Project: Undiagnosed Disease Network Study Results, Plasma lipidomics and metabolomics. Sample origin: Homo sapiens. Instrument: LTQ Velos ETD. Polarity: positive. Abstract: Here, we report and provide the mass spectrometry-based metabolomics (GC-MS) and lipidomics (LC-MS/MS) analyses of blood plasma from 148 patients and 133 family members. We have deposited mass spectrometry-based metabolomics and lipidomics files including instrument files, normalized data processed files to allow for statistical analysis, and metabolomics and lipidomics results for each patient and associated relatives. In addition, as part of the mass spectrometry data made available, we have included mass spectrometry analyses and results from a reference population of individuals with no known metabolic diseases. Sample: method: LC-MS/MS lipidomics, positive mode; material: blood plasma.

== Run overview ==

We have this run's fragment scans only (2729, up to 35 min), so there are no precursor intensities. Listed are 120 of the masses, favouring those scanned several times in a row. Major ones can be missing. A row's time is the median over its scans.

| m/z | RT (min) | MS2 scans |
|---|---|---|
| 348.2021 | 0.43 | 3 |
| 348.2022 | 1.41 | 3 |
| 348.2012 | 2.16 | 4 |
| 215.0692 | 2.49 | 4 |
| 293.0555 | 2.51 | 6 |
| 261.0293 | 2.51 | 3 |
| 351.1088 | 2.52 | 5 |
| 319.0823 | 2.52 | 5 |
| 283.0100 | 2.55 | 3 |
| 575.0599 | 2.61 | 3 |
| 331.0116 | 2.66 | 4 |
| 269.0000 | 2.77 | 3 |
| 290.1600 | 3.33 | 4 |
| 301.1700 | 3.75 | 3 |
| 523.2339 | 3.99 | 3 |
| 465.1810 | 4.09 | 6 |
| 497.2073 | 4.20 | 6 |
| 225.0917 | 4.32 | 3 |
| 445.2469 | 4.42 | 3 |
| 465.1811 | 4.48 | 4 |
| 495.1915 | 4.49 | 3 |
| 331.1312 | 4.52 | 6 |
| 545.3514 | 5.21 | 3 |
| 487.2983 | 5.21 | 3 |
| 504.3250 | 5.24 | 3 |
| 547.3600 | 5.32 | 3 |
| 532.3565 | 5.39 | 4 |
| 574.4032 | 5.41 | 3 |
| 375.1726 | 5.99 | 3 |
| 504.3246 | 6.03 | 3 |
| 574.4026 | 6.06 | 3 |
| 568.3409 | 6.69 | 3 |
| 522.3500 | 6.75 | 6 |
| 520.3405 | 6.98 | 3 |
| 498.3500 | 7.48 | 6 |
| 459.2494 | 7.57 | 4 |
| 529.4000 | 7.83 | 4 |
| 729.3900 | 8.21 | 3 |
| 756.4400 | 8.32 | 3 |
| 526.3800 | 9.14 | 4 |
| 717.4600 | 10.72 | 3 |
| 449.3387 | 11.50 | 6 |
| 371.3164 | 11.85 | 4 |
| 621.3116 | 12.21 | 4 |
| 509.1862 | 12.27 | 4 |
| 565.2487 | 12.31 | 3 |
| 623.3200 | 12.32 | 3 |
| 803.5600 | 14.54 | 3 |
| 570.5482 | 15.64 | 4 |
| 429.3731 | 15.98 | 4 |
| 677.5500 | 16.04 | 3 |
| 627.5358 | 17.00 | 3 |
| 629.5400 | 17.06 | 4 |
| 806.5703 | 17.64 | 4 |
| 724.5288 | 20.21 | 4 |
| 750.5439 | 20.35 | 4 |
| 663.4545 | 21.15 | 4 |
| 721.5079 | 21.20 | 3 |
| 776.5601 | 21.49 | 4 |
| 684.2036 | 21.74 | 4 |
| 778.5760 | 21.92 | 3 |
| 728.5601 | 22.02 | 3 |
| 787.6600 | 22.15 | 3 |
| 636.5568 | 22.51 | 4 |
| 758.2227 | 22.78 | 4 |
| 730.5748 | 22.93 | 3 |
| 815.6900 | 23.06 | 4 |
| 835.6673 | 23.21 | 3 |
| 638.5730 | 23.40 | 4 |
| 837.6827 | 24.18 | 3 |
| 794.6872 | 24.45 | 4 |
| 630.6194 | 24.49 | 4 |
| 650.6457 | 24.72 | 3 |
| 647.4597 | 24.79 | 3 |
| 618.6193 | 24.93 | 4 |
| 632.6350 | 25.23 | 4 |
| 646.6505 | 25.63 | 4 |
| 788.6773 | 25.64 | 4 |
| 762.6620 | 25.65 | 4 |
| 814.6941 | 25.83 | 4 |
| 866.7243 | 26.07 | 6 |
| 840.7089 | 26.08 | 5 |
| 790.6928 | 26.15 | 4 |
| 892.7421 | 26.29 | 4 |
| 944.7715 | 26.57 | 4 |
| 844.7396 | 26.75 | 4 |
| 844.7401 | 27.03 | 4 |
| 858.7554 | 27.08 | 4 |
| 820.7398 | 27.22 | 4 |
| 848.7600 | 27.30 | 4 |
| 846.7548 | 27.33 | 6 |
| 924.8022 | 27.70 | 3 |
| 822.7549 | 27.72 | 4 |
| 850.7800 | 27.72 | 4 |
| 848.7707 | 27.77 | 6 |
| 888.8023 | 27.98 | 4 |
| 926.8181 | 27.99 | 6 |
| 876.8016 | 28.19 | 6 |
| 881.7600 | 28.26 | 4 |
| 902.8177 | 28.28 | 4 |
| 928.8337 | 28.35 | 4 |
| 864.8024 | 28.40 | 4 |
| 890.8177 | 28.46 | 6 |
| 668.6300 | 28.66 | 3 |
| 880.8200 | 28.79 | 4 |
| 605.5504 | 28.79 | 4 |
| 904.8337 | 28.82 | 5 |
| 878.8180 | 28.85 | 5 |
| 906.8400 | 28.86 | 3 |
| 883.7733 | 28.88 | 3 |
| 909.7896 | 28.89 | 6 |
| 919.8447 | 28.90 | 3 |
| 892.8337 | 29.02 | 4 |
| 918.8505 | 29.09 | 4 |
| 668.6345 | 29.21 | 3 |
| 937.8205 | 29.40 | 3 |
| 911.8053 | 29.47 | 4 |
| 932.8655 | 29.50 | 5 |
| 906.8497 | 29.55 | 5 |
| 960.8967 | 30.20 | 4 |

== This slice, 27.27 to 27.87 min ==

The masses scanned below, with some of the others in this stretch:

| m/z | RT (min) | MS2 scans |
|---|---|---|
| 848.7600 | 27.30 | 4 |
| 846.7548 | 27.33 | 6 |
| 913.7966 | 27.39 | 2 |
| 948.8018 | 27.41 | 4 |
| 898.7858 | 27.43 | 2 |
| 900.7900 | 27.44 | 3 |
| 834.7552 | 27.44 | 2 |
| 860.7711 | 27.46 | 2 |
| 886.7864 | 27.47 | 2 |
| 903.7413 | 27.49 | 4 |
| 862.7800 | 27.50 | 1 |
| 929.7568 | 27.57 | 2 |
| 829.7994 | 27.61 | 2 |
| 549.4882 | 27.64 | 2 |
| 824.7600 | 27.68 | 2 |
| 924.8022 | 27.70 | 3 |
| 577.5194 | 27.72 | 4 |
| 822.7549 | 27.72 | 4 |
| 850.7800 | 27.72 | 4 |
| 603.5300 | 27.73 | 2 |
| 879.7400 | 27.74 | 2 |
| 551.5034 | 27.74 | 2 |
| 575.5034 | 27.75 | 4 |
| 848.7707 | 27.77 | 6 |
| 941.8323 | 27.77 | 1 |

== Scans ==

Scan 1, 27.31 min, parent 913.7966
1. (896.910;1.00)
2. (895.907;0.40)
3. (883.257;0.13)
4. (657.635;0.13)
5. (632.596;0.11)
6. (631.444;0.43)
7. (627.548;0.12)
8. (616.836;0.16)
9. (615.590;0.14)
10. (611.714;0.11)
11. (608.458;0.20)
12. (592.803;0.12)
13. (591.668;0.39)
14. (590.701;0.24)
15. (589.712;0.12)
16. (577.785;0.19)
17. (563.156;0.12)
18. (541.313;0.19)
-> Composition C57H105N2O6+; not identified further. This ion alone may not settle the call.

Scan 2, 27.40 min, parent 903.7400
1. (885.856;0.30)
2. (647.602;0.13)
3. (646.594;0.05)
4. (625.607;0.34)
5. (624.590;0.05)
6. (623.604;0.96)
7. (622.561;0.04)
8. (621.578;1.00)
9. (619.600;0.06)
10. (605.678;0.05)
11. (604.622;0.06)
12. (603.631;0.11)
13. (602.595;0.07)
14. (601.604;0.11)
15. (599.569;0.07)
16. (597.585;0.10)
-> Tentative composition C57H100NaO6+. This scan alone may not settle the call.

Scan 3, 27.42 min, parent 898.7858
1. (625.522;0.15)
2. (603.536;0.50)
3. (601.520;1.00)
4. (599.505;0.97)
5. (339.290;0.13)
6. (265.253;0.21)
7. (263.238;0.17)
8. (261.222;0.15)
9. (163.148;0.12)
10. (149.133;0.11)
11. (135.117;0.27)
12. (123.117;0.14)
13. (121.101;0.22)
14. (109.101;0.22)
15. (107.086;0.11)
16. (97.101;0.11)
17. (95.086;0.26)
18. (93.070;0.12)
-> Lipid: TG 54:5 (C57H100O6, [M+NH4]+). Only the total of carbons and double bonds is known.
Peak formulas, by exact mass:
- 93.070 C7H9+
- 95.086 C7H11+
- 97.101 C7H13+
- 107.086 C8H11+
- 109.101 C8H13+
- 121.101 C9H13+
- 123.117 C9H15+
- 135.117 C10H15+
- 149.133 C11H17+
- 163.148 C12H19+
- 261.222 C18H29O+
- 263.238 C18H31O+
- 265.253 C18H33O+
- 339.290 C21H39O3+
- 599.505 C39H67O4+
- 601.520 C39H69O4+
- 603.536 C39H71O4+
- 625.522 C41H69O4+

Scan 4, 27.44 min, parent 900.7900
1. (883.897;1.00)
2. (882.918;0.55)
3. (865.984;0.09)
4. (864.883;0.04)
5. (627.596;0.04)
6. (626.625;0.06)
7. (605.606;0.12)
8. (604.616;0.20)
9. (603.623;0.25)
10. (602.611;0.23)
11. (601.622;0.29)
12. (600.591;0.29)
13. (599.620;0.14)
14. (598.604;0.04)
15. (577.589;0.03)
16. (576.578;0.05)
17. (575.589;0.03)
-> Tentative composition C57H104NO6+. The selected precursor is its M+2 isotope peak.

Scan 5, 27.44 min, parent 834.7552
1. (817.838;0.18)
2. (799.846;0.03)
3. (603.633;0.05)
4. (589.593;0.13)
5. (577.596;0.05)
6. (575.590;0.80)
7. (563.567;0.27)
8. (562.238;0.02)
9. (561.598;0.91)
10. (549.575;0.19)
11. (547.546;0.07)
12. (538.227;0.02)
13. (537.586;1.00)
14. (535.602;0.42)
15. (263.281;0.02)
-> Composition C52H100NO6+; not identified further. (p = 0.98). Likely class: Glycerolipids. This scan alone may not settle the call.
Peak formulas, by exact mass:
- 547.546 C37H71O2+
- 561.598 C39H77O+
- 589.593 C40H77O2+

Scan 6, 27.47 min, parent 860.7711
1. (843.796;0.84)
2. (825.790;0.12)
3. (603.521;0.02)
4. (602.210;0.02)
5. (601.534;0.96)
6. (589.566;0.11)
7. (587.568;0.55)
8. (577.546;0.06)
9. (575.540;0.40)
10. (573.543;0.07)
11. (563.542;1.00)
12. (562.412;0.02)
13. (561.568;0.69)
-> Tentative composition C54H102NO6+.

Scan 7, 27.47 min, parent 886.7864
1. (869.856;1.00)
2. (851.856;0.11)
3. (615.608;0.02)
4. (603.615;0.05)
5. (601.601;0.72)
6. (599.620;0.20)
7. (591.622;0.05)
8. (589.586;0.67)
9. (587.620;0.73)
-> Composition C56H104NO6+; not identified further. This scan alone may not settle the call. Much of the strong signal is not assigned to this ion.

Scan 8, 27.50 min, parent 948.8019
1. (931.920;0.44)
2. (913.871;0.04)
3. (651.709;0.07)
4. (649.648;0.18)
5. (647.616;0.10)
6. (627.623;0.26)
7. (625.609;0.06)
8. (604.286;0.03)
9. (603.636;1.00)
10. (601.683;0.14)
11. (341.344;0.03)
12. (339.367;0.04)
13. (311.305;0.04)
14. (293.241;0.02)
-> Tentative composition C61H106NO6+. This scan alone may not settle the call. (p = 0.78).
Peak formulas, by exact mass:
- 647.616 C46H79O+
- 649.648 C43H85O3+

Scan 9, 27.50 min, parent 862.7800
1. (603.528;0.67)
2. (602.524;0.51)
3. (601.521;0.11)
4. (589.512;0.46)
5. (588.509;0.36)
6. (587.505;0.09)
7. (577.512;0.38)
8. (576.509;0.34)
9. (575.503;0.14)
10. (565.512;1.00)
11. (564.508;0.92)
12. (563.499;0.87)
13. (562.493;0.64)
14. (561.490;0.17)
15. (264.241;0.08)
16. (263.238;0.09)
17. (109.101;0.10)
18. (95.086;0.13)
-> Tentative composition C54H102NO6+. The selected precursor is its M+2 isotope peak.

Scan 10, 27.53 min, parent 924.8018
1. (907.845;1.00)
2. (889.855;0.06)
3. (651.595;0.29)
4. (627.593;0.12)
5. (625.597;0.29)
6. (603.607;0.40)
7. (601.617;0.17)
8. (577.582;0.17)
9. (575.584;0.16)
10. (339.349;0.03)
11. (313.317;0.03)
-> Tentative composition C59H106NO6+. (p = 0.59).
Peak formulas, by exact mass:
- 603.607 C41H79O2+
- 625.597 C43H77O2+
- 627.593 C39H79O5+
- 651.595 C41H79O5+

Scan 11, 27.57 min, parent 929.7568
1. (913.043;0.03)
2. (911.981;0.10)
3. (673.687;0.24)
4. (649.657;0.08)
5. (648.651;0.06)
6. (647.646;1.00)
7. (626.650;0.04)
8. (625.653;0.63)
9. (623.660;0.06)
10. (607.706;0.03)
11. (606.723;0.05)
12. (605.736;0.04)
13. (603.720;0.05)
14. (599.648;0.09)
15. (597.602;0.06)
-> Tentative composition C59H102NaO6+.
Peak formulas, by exact mass:
- 625.653 C41H85O3+

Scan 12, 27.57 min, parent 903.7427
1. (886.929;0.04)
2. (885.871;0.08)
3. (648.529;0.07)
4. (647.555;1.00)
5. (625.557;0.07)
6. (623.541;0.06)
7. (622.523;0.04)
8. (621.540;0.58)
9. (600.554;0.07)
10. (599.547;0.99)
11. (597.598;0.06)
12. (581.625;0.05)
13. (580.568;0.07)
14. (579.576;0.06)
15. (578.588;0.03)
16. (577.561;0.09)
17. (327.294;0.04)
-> Elutes with scan 3, and together they fit one molecule, C57H100O6, as [M+NH4]+ there and [M+Na]+ here. So this ion is probably C57H100NaO6+.

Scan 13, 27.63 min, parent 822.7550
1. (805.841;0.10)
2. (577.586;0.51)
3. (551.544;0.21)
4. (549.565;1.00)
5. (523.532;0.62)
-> Tentative composition C51H100NO6+.

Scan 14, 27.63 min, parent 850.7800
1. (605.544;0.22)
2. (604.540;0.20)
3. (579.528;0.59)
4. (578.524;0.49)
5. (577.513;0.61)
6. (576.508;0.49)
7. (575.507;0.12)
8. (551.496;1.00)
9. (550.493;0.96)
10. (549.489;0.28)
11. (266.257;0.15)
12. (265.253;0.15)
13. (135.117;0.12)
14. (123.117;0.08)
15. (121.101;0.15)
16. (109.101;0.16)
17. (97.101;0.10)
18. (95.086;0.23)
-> Tentative composition C53H102NO6+. The selected precursor is its M+2 isotope peak.

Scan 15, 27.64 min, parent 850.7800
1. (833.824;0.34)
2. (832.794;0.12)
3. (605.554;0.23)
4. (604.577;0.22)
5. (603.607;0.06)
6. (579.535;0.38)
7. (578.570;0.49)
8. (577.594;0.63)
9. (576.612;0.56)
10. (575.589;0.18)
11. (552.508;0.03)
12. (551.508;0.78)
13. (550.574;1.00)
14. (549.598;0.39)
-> Tentative composition C53H102NO6+. The selected precursor is its M+2 isotope peak.

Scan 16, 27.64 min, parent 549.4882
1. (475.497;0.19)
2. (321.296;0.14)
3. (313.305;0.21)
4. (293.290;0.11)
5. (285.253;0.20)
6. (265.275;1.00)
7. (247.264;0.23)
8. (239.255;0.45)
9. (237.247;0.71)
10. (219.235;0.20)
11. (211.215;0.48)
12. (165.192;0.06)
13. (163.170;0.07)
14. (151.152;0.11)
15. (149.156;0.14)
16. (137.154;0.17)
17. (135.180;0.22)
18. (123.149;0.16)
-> Composition C35H65O4+; not identified further. This scan alone may not settle the call.

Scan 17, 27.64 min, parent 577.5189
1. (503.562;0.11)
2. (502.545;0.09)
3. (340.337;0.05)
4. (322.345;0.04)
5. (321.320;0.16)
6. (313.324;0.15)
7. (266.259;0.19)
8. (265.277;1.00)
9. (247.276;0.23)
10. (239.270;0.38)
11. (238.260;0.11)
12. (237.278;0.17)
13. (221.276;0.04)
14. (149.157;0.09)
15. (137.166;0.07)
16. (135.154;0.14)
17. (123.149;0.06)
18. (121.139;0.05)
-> Composition C37H69O4+; not identified further. This scan alone may not settle the call.

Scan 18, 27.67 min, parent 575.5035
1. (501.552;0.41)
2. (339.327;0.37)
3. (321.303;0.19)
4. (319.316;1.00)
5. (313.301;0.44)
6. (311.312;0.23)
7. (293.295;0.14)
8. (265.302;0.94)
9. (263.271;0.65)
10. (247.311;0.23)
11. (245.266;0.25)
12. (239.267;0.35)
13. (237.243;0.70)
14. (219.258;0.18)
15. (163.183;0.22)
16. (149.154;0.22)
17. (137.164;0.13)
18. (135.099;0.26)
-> Composition C37H67O4+; not identified further. This scan alone may not settle the call.

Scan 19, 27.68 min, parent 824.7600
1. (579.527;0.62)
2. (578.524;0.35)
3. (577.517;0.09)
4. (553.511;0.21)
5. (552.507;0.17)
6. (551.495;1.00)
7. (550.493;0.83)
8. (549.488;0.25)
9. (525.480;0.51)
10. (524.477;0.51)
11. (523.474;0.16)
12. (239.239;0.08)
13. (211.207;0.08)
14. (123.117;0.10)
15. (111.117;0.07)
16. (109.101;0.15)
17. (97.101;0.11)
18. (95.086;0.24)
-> Tentative composition C51H100NO6+. The selected precursor is its M+2 isotope peak.

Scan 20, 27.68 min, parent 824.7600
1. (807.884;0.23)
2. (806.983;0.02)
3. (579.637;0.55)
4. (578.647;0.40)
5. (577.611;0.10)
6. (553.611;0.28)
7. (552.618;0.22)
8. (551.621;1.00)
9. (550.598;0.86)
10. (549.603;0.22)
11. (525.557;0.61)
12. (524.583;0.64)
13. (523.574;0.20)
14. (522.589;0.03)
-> Tentative composition C51H100NO6+. The selected precursor is its M+2 isotope peak.

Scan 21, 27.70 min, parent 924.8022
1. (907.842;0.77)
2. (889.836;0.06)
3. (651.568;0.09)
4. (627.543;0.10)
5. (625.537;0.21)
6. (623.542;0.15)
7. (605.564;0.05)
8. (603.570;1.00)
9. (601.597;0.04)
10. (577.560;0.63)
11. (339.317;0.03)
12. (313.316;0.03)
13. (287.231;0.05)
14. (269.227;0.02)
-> Tentative composition C59H106NO6+. This scan alone may not settle the call. (p = 0.75).
Peak formulas, by exact mass:
- 577.560 C41H71N+•
- 603.570 C40H75O3+
- 605.564 C43H73O+
- 623.542 C42H71O3+

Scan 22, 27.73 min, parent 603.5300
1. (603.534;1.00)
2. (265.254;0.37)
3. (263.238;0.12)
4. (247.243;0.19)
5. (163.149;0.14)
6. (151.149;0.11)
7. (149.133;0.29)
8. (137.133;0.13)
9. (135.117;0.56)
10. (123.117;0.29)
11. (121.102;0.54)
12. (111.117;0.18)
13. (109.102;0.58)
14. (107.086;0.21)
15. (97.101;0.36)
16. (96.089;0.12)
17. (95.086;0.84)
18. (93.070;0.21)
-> Low-mass fragments fit 163.149 C12H19+, 151.149 C11H19+, 149.133 C11H17+, 137.133 C10H17+, 135.117 C10H15+, 123.117 C9H15+, 121.102 C9H13+, 111.117 C8H15+, 109.102 C8H13+, 107.086 C8H11+, 97.101 C7H13+, 95.086 C7H11+, 93.070 C7H9+. Ranked ion formulas (unconfirmed): C34H71N2O6+ 0.48.

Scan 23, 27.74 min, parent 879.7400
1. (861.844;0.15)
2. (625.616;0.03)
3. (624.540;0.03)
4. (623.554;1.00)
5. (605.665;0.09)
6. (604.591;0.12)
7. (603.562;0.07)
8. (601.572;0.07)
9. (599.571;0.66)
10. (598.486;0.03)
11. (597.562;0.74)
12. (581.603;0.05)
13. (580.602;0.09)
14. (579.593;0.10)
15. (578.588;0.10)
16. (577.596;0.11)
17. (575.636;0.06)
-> Composition C55H100NaO6+; not identified further. This scan alone may not settle the call.

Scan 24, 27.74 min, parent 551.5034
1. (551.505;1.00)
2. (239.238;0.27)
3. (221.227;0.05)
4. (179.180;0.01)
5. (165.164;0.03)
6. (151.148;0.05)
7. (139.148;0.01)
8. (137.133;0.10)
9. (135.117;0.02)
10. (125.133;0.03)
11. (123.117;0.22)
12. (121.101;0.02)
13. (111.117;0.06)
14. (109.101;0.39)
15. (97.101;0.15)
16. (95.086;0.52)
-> Composition C35H67O4+; not identified further. (p = 1.00). Likely class: Glycerolipids.
Peak formulas, by exact mass:
- 95.086 C7H11+
- 97.101 C7H13+
- 109.101 C8H13+
- 111.117 C8H15+
- 123.117 C9H15+
- 125.133 C9H17+
- 137.133 C10H17+
- 151.148 C11H19+
- 165.164 C12H21+
- 221.227 C16H29+
- 239.238 C16H31O+
- 551.505 C35H67O4+ (precursor)

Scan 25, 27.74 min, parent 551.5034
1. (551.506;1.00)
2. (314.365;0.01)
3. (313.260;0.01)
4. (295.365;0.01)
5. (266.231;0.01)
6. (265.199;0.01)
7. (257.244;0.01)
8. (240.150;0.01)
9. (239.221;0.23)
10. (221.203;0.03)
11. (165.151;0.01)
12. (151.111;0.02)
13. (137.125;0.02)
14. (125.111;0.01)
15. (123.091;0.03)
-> Composition C35H67O4+; not identified further. This scan alone may not settle the call.

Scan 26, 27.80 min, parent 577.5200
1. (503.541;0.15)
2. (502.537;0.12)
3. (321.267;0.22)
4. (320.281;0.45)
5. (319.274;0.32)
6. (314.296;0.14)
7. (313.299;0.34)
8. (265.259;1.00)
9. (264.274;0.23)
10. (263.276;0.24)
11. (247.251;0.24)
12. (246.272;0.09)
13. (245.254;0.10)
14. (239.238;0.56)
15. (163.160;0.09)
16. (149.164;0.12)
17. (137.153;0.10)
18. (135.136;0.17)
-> Tentative composition C37H69O4+.

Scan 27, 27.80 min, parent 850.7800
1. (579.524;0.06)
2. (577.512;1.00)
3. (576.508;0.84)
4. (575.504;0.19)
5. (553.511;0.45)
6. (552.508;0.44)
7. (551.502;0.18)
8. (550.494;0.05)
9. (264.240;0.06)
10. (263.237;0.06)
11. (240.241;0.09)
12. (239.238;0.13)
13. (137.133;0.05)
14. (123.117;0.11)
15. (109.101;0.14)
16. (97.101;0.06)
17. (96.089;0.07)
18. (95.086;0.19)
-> Composition C53H102NO6+; not identified further. The selected precursor is its M+2 isotope peak.

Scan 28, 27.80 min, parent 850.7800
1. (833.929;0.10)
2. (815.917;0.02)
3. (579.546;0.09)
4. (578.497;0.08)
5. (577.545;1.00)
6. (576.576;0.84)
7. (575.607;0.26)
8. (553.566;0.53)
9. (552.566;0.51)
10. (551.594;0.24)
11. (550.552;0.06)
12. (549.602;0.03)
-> Tentative composition C53H102NO6+. The selected precursor is its M+2 isotope peak. (p = 0.73)

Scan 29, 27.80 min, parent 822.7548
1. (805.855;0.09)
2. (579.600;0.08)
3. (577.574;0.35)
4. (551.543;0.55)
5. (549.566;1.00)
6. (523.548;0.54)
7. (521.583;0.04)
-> Tentative composition C51H100NO6+. This scan alone may not settle the call.

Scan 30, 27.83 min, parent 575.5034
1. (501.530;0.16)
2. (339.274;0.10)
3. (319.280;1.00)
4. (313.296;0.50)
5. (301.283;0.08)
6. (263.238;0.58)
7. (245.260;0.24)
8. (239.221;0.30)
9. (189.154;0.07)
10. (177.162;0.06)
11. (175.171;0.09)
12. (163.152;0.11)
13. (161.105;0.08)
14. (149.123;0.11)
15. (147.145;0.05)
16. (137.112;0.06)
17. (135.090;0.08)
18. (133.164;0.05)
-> Composition C37H67O4+; not identified further. This scan alone may not settle the call.

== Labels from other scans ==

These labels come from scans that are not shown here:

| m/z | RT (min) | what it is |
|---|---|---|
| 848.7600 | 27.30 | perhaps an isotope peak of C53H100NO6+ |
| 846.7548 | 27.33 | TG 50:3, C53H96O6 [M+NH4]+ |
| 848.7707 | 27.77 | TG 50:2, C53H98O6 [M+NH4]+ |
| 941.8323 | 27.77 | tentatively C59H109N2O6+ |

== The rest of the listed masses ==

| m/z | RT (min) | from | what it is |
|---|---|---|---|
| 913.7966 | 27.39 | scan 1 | probably C57H105N2O6+ |
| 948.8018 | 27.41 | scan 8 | tentatively C61H106NO6+ |
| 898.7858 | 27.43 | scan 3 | TG 54:5, C57H100O6 [M+NH4]+ |
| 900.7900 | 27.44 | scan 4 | perhaps an isotope peak of C57H104NO6+ |
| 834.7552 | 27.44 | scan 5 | probably C52H100NO6+ |
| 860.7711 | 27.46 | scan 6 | tentatively C54H102NO6+ |
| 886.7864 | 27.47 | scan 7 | probably C56H104NO6+ (the spectrum may be mixed) |
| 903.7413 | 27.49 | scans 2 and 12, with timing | probably [M+Na]+ of the molecule that gives 898.7858 (TG 54:5) |
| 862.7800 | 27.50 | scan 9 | perhaps an isotope peak of C54H102NO6+ |
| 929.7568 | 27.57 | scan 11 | tentatively C59H102NaO6+ |
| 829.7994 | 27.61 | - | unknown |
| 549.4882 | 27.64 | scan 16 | probably C35H65O4+ |
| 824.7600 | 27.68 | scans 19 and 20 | perhaps an isotope peak of C51H100NO6+ |
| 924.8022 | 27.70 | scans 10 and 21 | tentatively C59H106NO6+ |
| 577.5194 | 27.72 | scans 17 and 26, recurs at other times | probably C37H69O4+ (perhaps background, or a peak's tail) |
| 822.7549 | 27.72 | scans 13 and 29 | tentatively C51H100NO6+ |
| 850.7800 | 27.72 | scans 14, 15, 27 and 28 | perhaps an isotope peak of C53H102NO6+ |
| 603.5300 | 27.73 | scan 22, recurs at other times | unknown (perhaps background, or a peak's tail) |
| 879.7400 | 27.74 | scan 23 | probably C55H100NaO6+ |
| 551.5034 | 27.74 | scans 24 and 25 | C35H67O4+ |
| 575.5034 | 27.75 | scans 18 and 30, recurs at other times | probably C37H67O4+ (perhaps background, or a peak's tail) |

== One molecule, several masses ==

- At 27.43 min, 2 masses probably come from one molecule, TG 54:5 (C57H100O6): 898.7858 [M+NH4]+ and 903.7413 [M+Na]+.